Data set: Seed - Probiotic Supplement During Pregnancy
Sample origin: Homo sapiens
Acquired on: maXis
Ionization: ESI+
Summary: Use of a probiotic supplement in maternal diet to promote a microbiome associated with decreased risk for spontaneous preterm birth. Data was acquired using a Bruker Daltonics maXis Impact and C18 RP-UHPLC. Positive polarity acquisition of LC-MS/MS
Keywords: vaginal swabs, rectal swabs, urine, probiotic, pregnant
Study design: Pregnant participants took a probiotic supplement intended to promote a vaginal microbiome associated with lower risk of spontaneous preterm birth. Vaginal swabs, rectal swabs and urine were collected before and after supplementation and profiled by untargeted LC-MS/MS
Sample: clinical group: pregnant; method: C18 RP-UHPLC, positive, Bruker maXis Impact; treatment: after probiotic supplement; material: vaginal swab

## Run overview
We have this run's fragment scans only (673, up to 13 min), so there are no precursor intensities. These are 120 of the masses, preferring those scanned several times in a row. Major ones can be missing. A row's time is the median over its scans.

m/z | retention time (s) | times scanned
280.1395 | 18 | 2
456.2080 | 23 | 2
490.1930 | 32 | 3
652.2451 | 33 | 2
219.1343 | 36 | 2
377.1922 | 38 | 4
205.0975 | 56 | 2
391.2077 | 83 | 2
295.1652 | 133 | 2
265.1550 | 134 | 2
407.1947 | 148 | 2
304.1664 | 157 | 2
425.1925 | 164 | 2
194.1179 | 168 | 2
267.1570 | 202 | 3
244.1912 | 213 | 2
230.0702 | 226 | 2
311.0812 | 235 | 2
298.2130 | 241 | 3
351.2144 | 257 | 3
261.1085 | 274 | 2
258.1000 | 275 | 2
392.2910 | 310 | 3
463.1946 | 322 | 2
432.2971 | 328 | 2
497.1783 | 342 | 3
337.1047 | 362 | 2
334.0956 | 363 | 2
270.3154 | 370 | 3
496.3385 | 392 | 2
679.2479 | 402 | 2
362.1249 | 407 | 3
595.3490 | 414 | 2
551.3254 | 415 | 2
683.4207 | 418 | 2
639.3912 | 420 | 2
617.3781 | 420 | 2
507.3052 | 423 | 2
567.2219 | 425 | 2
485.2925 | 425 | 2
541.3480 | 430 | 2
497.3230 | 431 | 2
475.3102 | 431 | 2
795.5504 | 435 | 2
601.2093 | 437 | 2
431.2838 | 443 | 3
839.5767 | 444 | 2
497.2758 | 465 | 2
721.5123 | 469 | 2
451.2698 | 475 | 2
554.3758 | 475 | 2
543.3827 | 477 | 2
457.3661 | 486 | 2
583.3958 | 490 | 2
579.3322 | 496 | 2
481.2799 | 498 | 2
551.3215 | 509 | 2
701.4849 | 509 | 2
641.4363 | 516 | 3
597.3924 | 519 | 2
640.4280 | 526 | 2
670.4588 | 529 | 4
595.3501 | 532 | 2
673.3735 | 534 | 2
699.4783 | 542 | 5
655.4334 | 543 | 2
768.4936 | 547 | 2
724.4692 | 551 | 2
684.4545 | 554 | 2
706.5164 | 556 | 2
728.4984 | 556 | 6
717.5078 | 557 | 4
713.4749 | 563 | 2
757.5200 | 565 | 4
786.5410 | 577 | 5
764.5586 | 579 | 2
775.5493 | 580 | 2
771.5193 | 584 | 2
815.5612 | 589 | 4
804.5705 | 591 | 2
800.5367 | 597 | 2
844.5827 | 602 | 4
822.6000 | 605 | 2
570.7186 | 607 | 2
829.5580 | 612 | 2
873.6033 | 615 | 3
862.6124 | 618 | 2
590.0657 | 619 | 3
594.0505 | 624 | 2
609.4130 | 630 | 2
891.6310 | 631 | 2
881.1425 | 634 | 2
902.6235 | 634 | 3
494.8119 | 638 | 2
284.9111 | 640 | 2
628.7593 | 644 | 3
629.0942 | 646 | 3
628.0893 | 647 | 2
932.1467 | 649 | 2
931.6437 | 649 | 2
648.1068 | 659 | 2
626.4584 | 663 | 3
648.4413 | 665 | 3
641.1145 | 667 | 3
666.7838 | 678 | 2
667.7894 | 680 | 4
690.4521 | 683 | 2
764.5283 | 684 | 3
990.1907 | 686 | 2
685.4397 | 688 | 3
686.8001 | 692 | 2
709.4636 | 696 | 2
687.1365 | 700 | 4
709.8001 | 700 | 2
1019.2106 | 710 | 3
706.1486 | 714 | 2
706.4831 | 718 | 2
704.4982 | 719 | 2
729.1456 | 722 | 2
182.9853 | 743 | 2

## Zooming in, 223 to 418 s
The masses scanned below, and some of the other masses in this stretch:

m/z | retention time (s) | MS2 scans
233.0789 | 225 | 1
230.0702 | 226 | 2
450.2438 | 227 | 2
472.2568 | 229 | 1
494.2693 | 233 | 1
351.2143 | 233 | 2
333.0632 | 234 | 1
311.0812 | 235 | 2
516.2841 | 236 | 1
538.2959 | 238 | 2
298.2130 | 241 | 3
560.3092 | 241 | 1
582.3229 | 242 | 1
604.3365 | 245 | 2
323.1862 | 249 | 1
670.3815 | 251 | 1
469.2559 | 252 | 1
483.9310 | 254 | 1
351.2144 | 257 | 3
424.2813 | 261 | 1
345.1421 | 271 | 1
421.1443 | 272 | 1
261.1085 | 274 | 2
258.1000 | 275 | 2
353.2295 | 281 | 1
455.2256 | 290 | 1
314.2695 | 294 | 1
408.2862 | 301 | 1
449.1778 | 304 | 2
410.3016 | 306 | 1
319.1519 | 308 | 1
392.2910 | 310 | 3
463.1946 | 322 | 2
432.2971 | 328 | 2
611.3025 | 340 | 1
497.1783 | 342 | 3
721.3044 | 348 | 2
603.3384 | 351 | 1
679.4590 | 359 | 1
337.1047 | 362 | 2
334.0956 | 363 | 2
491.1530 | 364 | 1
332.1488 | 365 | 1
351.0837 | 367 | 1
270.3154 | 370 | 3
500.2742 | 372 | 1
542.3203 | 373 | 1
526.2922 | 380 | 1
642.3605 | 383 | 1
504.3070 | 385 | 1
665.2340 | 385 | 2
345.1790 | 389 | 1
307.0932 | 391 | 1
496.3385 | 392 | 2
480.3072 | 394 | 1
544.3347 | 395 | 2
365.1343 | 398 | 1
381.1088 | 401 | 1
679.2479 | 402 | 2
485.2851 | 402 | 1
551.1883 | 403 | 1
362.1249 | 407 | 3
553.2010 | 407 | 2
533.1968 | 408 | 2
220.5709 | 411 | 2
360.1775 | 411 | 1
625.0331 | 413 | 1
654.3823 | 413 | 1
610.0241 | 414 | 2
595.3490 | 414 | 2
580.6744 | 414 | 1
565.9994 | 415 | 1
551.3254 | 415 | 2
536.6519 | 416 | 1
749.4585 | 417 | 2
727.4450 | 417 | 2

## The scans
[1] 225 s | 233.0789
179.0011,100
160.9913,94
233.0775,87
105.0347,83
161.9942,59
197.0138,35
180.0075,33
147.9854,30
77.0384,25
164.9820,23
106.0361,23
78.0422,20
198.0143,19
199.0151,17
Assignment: The ion is C11H14NaO4+. Some main peaks are unassigned, so the spectrum may be mixed.

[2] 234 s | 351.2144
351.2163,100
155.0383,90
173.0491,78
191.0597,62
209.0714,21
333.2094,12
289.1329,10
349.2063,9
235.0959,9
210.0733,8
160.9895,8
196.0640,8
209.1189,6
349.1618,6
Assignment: Tentative composition C18H32NaO5+. A better scan would help confirm this. Some main peaks are unassigned, so the spectrum may be mixed.

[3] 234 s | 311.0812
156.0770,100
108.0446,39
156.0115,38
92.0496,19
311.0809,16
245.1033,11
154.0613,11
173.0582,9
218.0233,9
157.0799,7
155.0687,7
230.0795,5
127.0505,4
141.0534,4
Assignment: [M+H]+ of C12H14N4O4S, probably Sulfadimethoxine, COc1cc(NS(=O)(=O)c2ccc(N)cc2)nc(OC)n1. Class: Benzene and substituted derivatives.
Assigned peaks:
  92.0496 = C6H6N+
  108.0446 = C6H6NO+
  154.0613 = C6H8N3O2+
  156.0115 = C6H6NO2S+
  156.0770 = C6H10N3O2+
  218.0233 = C6H8N3O4S+
  245.1033 = C12H13N4O2+
  311.0809 = C12H15N4O4S+ precursor
Candidates for C12H14N4O4S [M+H]+, with the chance of each:
  Sulfadimethoxine, COc1cc(NS(=O)(=O)c2ccc(N)cc2)nc(OC)n1: 79%
  sulphamoprine, COc1cc(OC)nc(NS(=O)(=O)c2ccc(N)cc2)n1: 9%
  Sulfadoxine, COc1ncnc(NS(=O)(=O)c2ccc(N)cc2)c1OC: 5%
  something else: 7%

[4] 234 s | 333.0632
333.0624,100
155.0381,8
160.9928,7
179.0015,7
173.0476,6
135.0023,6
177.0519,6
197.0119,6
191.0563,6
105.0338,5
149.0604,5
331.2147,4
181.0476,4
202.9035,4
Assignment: Elutes with scan 3, and together they fit one molecule, C12H14N4O4S, as [M+H]+ there and [M+Na]+ here. [M+Na]+ of C12H14N4O4S, probably Sulfadimethoxine, COc1cc(NS(=O)(=O)c2ccc(N)cc2)nc(OC)n1. Class: Benzene and substituted derivatives. This ion alone may not settle the call.
Assigned peaks:
  105.0338 = C7H5O+
  149.0604 = C9H9O2+
  177.0519 = C8H10NaO3+
  333.0624 = C12H14N4NaO4S+ precursor

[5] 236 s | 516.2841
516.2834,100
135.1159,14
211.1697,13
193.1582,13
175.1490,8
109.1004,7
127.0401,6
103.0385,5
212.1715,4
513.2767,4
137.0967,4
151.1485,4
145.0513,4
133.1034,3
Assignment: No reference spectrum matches. No formula scored well. Low-mass fragments fit 103.0385 C4H7O3+.

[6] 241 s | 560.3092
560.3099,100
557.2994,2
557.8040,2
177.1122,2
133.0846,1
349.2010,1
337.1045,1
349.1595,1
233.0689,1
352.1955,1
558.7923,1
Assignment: Tentative composition C27H46NO11+. Class: Steroids and steroid derivatives. A better scan would help confirm this.
Assigned peaks:
  133.0846 = C6H13O3+
  177.1122 = C8H17O4+
  349.2010 = C20H29O5+
  352.1955 = C15H30NO8+
  560.3099 = C27H46NO11+ precursor

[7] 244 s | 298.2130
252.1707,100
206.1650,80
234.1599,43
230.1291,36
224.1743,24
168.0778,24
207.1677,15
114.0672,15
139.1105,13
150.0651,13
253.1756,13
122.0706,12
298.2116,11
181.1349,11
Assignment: Likely formula C15H27N3O3 ([M+H]+, ion C15H28N3O3+).
Assigned peaks:
  114.0672 = C4H8N3O+
  122.0706 = C6H8N3+
  150.0651 = C7H8N3O+
  168.0778 = C7H10N3O2+
  181.1349 = C10H17N2O+
  206.1650 = C12H20N3+
  224.1743 = C12H22N3O+
  234.1599 = C13H20N3O+
  252.1707 = C13H22N3O2+
  298.2116 = C15H28N3O3+ precursor

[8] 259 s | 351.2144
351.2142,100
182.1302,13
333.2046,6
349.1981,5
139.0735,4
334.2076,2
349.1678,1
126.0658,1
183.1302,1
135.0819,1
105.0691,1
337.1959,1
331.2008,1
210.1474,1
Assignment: Likely formula C18H32O5 ([M+Na]+, ion C18H32NaO5+). A better scan would help confirm this.
Assigned peaks:
  135.0819 = C9H11O+
  139.0735 = C6H12NaO2+
  333.2046 = C18H30NaO4+
  337.1959 = C17H30NaO5+
  351.2142 = C18H32NaO5+ precursor

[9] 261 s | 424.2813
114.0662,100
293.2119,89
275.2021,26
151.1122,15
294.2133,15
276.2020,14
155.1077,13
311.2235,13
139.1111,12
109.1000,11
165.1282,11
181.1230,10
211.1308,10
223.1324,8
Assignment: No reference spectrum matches. Ranked ion formulas (unconfirmed): C20H43NO6P+, score 0.27.

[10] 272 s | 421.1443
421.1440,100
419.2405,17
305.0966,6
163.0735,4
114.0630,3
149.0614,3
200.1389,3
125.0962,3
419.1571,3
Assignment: Tentative composition C19H26NaO9+. This ion alone may not settle the call.

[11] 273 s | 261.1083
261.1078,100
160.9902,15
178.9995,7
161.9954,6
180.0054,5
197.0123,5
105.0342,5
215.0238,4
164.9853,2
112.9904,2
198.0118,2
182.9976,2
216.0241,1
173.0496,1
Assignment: Reads as calcium adduct ion (CaC10H23NO2S+).

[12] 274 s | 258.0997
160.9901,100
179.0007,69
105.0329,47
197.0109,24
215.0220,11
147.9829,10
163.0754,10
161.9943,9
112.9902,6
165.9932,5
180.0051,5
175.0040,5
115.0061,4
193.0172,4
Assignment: Likely metal adduct ion.

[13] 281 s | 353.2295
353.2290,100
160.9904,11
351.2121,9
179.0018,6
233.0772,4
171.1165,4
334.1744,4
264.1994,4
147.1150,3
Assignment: Tentative composition C18H34NaO5+. A better scan would help confirm this.

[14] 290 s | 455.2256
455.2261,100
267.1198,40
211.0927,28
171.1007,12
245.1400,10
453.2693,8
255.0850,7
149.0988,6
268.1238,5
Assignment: Tentative composition C21H36NaO9+.
Assigned peaks:
  211.0927 = C9H16NaO4+
  245.1400 = C12H21O5+
  267.1198 = C12H20NaO5+
  455.2261 = C21H36NaO9+ precursor

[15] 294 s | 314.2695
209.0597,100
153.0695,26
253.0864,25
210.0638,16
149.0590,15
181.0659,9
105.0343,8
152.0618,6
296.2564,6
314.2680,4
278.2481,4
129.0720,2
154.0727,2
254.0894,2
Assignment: The ion is C18H36NO3+. A better scan would help confirm this. Some main peaks are unassigned, so the spectrum may be mixed.

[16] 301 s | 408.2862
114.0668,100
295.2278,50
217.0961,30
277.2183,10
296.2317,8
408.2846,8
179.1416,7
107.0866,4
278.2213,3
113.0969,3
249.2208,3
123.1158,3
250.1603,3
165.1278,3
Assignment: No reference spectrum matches. Ranked ion formulas (unconfirmed): C22H38N3O4+, score 0.31.

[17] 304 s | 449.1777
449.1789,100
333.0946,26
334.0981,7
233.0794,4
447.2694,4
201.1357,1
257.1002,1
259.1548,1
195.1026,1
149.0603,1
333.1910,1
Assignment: Tentative composition C21H30NaO9+. A better scan would help confirm this.
Assigned peaks:
  195.1026 = C11H15O3+
  333.0946 = C15H18NaO7+
  449.1789 = C21H30NaO9+ precursor

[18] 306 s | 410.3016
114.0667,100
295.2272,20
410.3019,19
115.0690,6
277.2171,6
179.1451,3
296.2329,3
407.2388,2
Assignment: Tentative composition C22H40N3O4+. This ion alone may not settle the call.
Assigned peaks:
  114.0667 = C4H8N3O+
  277.2171 = C18H29O2+
  295.2272 = C18H31O3+
  410.3019 = C22H40N3O4+ precursor

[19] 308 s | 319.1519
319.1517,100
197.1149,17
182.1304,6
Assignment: Tentative composition C16H24NaO5+.
Assigned peaks:
  197.1149 = C9H18NaO3+
  319.1517 = C16H24NaO5+ precursor

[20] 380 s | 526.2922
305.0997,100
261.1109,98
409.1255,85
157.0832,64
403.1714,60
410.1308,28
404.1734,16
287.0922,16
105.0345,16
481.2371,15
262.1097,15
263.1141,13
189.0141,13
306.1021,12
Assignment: Tentative composition C25H46NNaO7P+. Class: Glycerophospholipids. This ion alone may not settle the call.
Assigned peaks:
  105.0345 = C7H5O+
  157.0832 = C6H14NaO3+
  481.2371 = C23H39NaO7P+

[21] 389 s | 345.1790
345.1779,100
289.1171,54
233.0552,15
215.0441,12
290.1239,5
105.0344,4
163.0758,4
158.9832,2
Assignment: Likely formula C15H31O5P ([M+Na]+, ion C15H31NaO5P+). Class: Organic phosphonic acids and derivatives.
Assigned peaks:
  105.0344 = C7H5O+
  163.0758 = C10H11O2+
  215.0441 = C7H13NaO4P+
  233.0552 = C7H15NaO5P+
  289.1171 = C11H23NaO5P+
  345.1779 = C15H31NaO5P+ precursor
Candidates for C15H31O5P [M+Na]+, with the chance of each:
  butyl 3-dibutoxyphosphorylpropanoate, CCCCOC(=O)CCP(=O)(OCCCC)OCCCC: 46%
  butyl 2-dibutoxyphosphorylpropanoate, CCCCOC(=O)C(C)P(=O)(OCCCC)OCCCC: 7%
  something else: 47%

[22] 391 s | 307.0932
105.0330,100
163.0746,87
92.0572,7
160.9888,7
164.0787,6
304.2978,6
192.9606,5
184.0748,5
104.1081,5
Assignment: Tentatively CC(COC(=O)c1ccccc1)OC(=O)c1ccccc1 (C17H16O4, [M+Na]+). A better scan would help confirm this.
Candidates for C17H16O4 [M+Na]+, with the chance of each:
  CC(COC(=O)c1ccccc1)OC(=O)c1ccccc1: 65%
  something else: 35%

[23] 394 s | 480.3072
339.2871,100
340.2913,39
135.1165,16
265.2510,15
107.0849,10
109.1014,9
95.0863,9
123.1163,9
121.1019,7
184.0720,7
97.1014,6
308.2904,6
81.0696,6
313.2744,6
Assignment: Tentative composition C23H47NO7P+. Class: Glycerophospholipids. A better scan would help confirm this.
Assigned peaks:
  81.0696 = C6H9+
  95.0863 = C7H11+
  97.1014 = C7H13+
  107.0849 = C8H11+
  109.1014 = C8H13+
  121.1019 = C9H13+
  123.1163 = C9H15+
  135.1165 = C10H15+
  184.0720 = C5H15NO4P+
  265.2510 = C18H33O+
  313.2744 = C19H37O3+
  339.2871 = C21H39O3+

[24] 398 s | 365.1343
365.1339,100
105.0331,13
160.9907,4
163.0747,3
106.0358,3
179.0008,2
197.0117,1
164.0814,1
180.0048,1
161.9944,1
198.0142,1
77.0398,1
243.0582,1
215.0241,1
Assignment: Tentatively Di(propylene glycol) dibenzoate, CC(COCC(C)OC(=O)c1ccccc1)OC(=O)c1ccccc1 or a related isomer (C20H22O5, [M+Na]+). A better scan would help confirm this.
Assigned peaks:
  77.0398 = C6H5+
  365.1339 = C20H22NaO5+ precursor
Candidates for C20H22O5 [M+Na]+, with the chance of each:
  Di(propylene glycol) dibenzoate, CC(COCC(C)OC(=O)c1ccccc1)OC(=O)c1ccccc1: 33%
  2-(2-benzoyloxypropoxy)propyl benzoate, CC(COC(=O)c1ccccc1)OCC(C)OC(=O)c1ccccc1: 8%
  something else: 59%

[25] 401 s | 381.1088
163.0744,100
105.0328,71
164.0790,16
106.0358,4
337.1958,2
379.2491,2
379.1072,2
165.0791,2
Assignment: Elutes with scan 24, and the two masses fit one molecule, C20H22O5, as [M+Na]+ there and [M+K]+ here. From this scan alone: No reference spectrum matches. Ranked ion formulas (unconfirmed): C20H17N2O6+, score 0.14.

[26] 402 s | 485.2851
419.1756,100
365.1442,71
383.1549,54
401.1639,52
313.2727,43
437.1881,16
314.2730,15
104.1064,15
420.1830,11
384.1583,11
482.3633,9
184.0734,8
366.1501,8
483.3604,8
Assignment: Tentative composition C22H46O9P+. A better scan would help confirm this. Some main peaks are unassigned, so the spectrum may be mixed.

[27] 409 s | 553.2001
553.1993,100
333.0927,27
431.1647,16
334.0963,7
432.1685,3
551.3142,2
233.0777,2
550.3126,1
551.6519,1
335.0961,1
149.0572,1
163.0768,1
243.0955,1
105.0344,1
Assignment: Tentative composition C28H34NaO10+. A better scan would help confirm this.
Assigned peaks:
  233.0777 = C11H14NaO4+
  333.0927 = C15H18NaO7+
  431.1647 = C21H28NaO8+
  553.1993 = C28H34NaO10+ precursor
Candidates for C28H34O10 [M+Na]+, with the chance of each:
  bis[2-(2-benzoyloxyethoxy)ethyl] hexanedioate, O=C(CCCCC(=O)OCCOCCOC(=O)c1ccccc1)OCCOCCOC(=O)c1ccccc1: 34%
  something else: 66%

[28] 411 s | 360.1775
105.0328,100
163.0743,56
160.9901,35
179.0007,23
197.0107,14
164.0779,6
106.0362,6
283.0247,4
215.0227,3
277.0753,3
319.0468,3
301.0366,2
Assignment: Tentatively Di(propylene glycol) dibenzoate, CC(COCC(C)OC(=O)c1ccccc1)OC(=O)c1ccccc1 (C20H22O5, [M+NH4]+). Class: Benzene and substituted derivatives.
Assigned peaks:
  105.0328 = C7H5O+
  163.0743 = C10H11O2+
Candidates for C20H22O5 [M+NH4]+, with the chance of each:
  Di(propylene glycol) dibenzoate, CC(COCC(C)OC(=O)c1ccccc1)OC(=O)c1ccccc1: 59%
  2-(2-benzoyloxypropoxy)propyl benzoate, CC(COC(=O)c1ccccc1)OCC(C)OC(=O)c1ccccc1: 14%
  2-(1-benzoyloxypropan-2-yloxy)propyl benzoate, CC(COC(=O)c1ccccc1)OC(C)COC(=O)c1ccccc1: 6%
  3-(3-benzoyloxypropoxy)propyl benzoate, O=C(OCCCOCCCOC(=O)c1ccccc1)c1ccccc1: 4%
  something else: 17%

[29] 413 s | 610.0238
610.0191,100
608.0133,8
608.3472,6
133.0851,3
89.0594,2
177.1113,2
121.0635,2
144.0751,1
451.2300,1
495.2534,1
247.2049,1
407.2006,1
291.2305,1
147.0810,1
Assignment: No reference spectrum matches. No formula scored well. Low-mass fragments fit 144.0751 C5H10N3O2+, 89.0594 C4H9O2+. Commonly read as 89.0594 (polyethylene glycol unit), though other structures fit.

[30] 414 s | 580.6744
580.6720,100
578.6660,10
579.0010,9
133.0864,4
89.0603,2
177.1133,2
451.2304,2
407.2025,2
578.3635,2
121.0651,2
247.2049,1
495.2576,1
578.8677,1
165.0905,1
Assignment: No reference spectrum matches. No formula scored well. Low-mass fragments fit 89.0603 C4H9O2+. Commonly read as 89.0603 (polyethylene glycol unit), though other structures fit.

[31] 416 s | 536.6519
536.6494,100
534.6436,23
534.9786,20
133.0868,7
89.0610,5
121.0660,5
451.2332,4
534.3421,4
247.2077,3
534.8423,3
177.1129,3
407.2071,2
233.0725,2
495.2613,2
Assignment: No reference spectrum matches. No formula scored well. Low-mass fragments fit 89.0610 C4H9O2+. Commonly read as 89.0610 (polyethylene glycol unit), though other structures fit.

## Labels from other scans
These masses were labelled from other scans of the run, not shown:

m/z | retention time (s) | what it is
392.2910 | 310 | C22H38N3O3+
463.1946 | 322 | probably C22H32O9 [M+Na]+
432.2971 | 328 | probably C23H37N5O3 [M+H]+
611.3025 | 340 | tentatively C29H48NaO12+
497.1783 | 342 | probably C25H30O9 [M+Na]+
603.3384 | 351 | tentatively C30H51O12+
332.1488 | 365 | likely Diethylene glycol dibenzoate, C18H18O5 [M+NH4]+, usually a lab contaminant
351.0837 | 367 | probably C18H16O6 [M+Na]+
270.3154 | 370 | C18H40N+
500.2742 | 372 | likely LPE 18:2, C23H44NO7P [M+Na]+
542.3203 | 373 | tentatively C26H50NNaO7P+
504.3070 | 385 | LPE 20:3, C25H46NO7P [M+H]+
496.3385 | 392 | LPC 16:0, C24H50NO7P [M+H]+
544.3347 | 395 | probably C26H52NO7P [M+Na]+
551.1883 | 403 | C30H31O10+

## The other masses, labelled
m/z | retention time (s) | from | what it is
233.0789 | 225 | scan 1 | probably C11H14NaO4+ (the spectrum may be mixed)
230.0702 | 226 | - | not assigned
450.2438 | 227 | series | probably a PEG-type polymer or detergent, in a series with steps of C2H4O
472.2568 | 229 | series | probably a PEG-type polymer or detergent, in a series with steps of C2H4O
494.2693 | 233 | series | probably a PEG-type polymer or detergent, in a series with steps of C2H4O
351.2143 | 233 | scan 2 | tentatively C18H32NaO5+ (the spectrum may be mixed)
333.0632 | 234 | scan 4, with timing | probably [M+Na]+ of the molecule that gives 311.0812 (likely Sulfadimethoxine), often an added standard
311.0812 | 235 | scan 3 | likely Sulfadimethoxine, C12H14N4O4S [M+H]+, often an added standard
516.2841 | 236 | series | probably a PEG-type polymer or detergent, in a series with steps of C2H4O
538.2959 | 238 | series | probably a PEG-type polymer or detergent, in a series with steps of C2H4O
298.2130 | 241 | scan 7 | probably C15H27N3O3 [M+H]+
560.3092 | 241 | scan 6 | tentatively C27H46NO11+, in a PEG-type series, so probably a contaminant
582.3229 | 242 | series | probably a PEG-type polymer or detergent, in a series with steps of C2H4O
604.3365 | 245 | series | probably a PEG-type polymer or detergent, in a series with steps of C2H4O
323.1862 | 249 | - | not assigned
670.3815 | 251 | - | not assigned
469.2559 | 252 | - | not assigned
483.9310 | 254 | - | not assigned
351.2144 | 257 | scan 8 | probably C18H32O5 [M+Na]+
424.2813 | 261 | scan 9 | not assigned
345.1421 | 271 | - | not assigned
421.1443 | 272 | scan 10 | tentatively C19H26NaO9+
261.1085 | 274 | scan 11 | probably a calcium adduct ion
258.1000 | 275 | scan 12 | probably a metal adduct ion
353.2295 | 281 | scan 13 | tentatively C18H34NaO5+
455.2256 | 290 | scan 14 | tentatively C21H36NaO9+
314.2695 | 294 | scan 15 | probably C18H36NO3+ (the spectrum may be mixed)
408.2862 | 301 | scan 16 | not assigned
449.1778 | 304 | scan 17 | tentatively C21H30NaO9+
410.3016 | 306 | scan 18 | tentatively C22H40N3O4+
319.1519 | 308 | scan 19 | tentatively C16H24NaO5+
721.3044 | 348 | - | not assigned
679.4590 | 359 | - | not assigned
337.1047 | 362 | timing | probably [M+Na]+ of the molecule that gives 332.1488 (likely Diethylene glycol dibenzoate), usually a lab contaminant
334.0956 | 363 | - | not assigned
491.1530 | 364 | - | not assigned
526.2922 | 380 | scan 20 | tentatively C25H46NNaO7P+
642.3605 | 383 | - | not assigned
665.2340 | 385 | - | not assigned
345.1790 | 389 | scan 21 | probably C15H31O5P [M+Na]+
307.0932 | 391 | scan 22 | tentatively CC(COC(=O)c1ccccc1)OC(=O)c1ccccc1, C17H16O4 [M+Na]+, usually a lab contaminant
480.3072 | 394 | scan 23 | tentatively C23H47NO7P+
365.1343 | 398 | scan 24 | tentatively Di(propylene glycol) dibenzoate or an isomer, C20H22O5 [M+Na]+, usually a lab contaminant
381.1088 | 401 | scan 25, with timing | probably [M+K]+ of the molecule that gives 365.1343 (tentatively Di(propylene glycol) dibenzoate or an isomer), usually a lab contaminant
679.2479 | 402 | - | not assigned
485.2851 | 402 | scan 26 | tentatively C22H46O9P+ (the spectrum may be mixed)
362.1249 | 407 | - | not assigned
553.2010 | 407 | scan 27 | tentatively C28H34NaO10+
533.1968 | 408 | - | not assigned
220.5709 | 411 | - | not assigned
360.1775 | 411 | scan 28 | tentatively Di(propylene glycol) dibenzoate, C20H22O5 [M+NH4]+, usually a lab contaminant
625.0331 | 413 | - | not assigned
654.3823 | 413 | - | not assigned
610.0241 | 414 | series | probably a PEG-type polymer or detergent, in a series with steps of C2H4O
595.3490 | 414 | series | probably a PEG-type polymer or detergent, in a series with steps of C2H4O
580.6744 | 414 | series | probably a PEG-type polymer or detergent, in a series with steps of C2H4O
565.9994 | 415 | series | probably a PEG-type polymer or detergent, in a series with steps of C2H4O
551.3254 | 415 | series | probably a PEG-type polymer or detergent, in a series with steps of C2H4O
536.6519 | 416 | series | probably a PEG-type polymer or detergent, in a series with steps of C2H4O
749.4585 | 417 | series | probably a PEG-type polymer or detergent, in a series with steps of C2H4O
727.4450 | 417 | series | probably a PEG-type polymer or detergent, in a series with steps of C2H4O

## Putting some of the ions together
- At 235 s, 2 masses probably come from one molecule, likely Sulfadimethoxine (C12H14N4O4S), often an added standard: 311.0812 [M+H]+ and 333.0632 [M+Na]+.
- At 365 s, 2 masses probably come from one molecule, likely Diethylene glycol dibenzoate (C18H18O5), usually a lab contaminant: 332.1488 [M+NH4]+ and 337.1047 [M+Na]+.
- At 398 s, 2 masses probably come from one molecule, tentatively Di(propylene glycol) dibenzoate or an isomer (C20H22O5), usually a lab contaminant: 365.1343 [M+Na]+ and 381.1088 [M+K]+.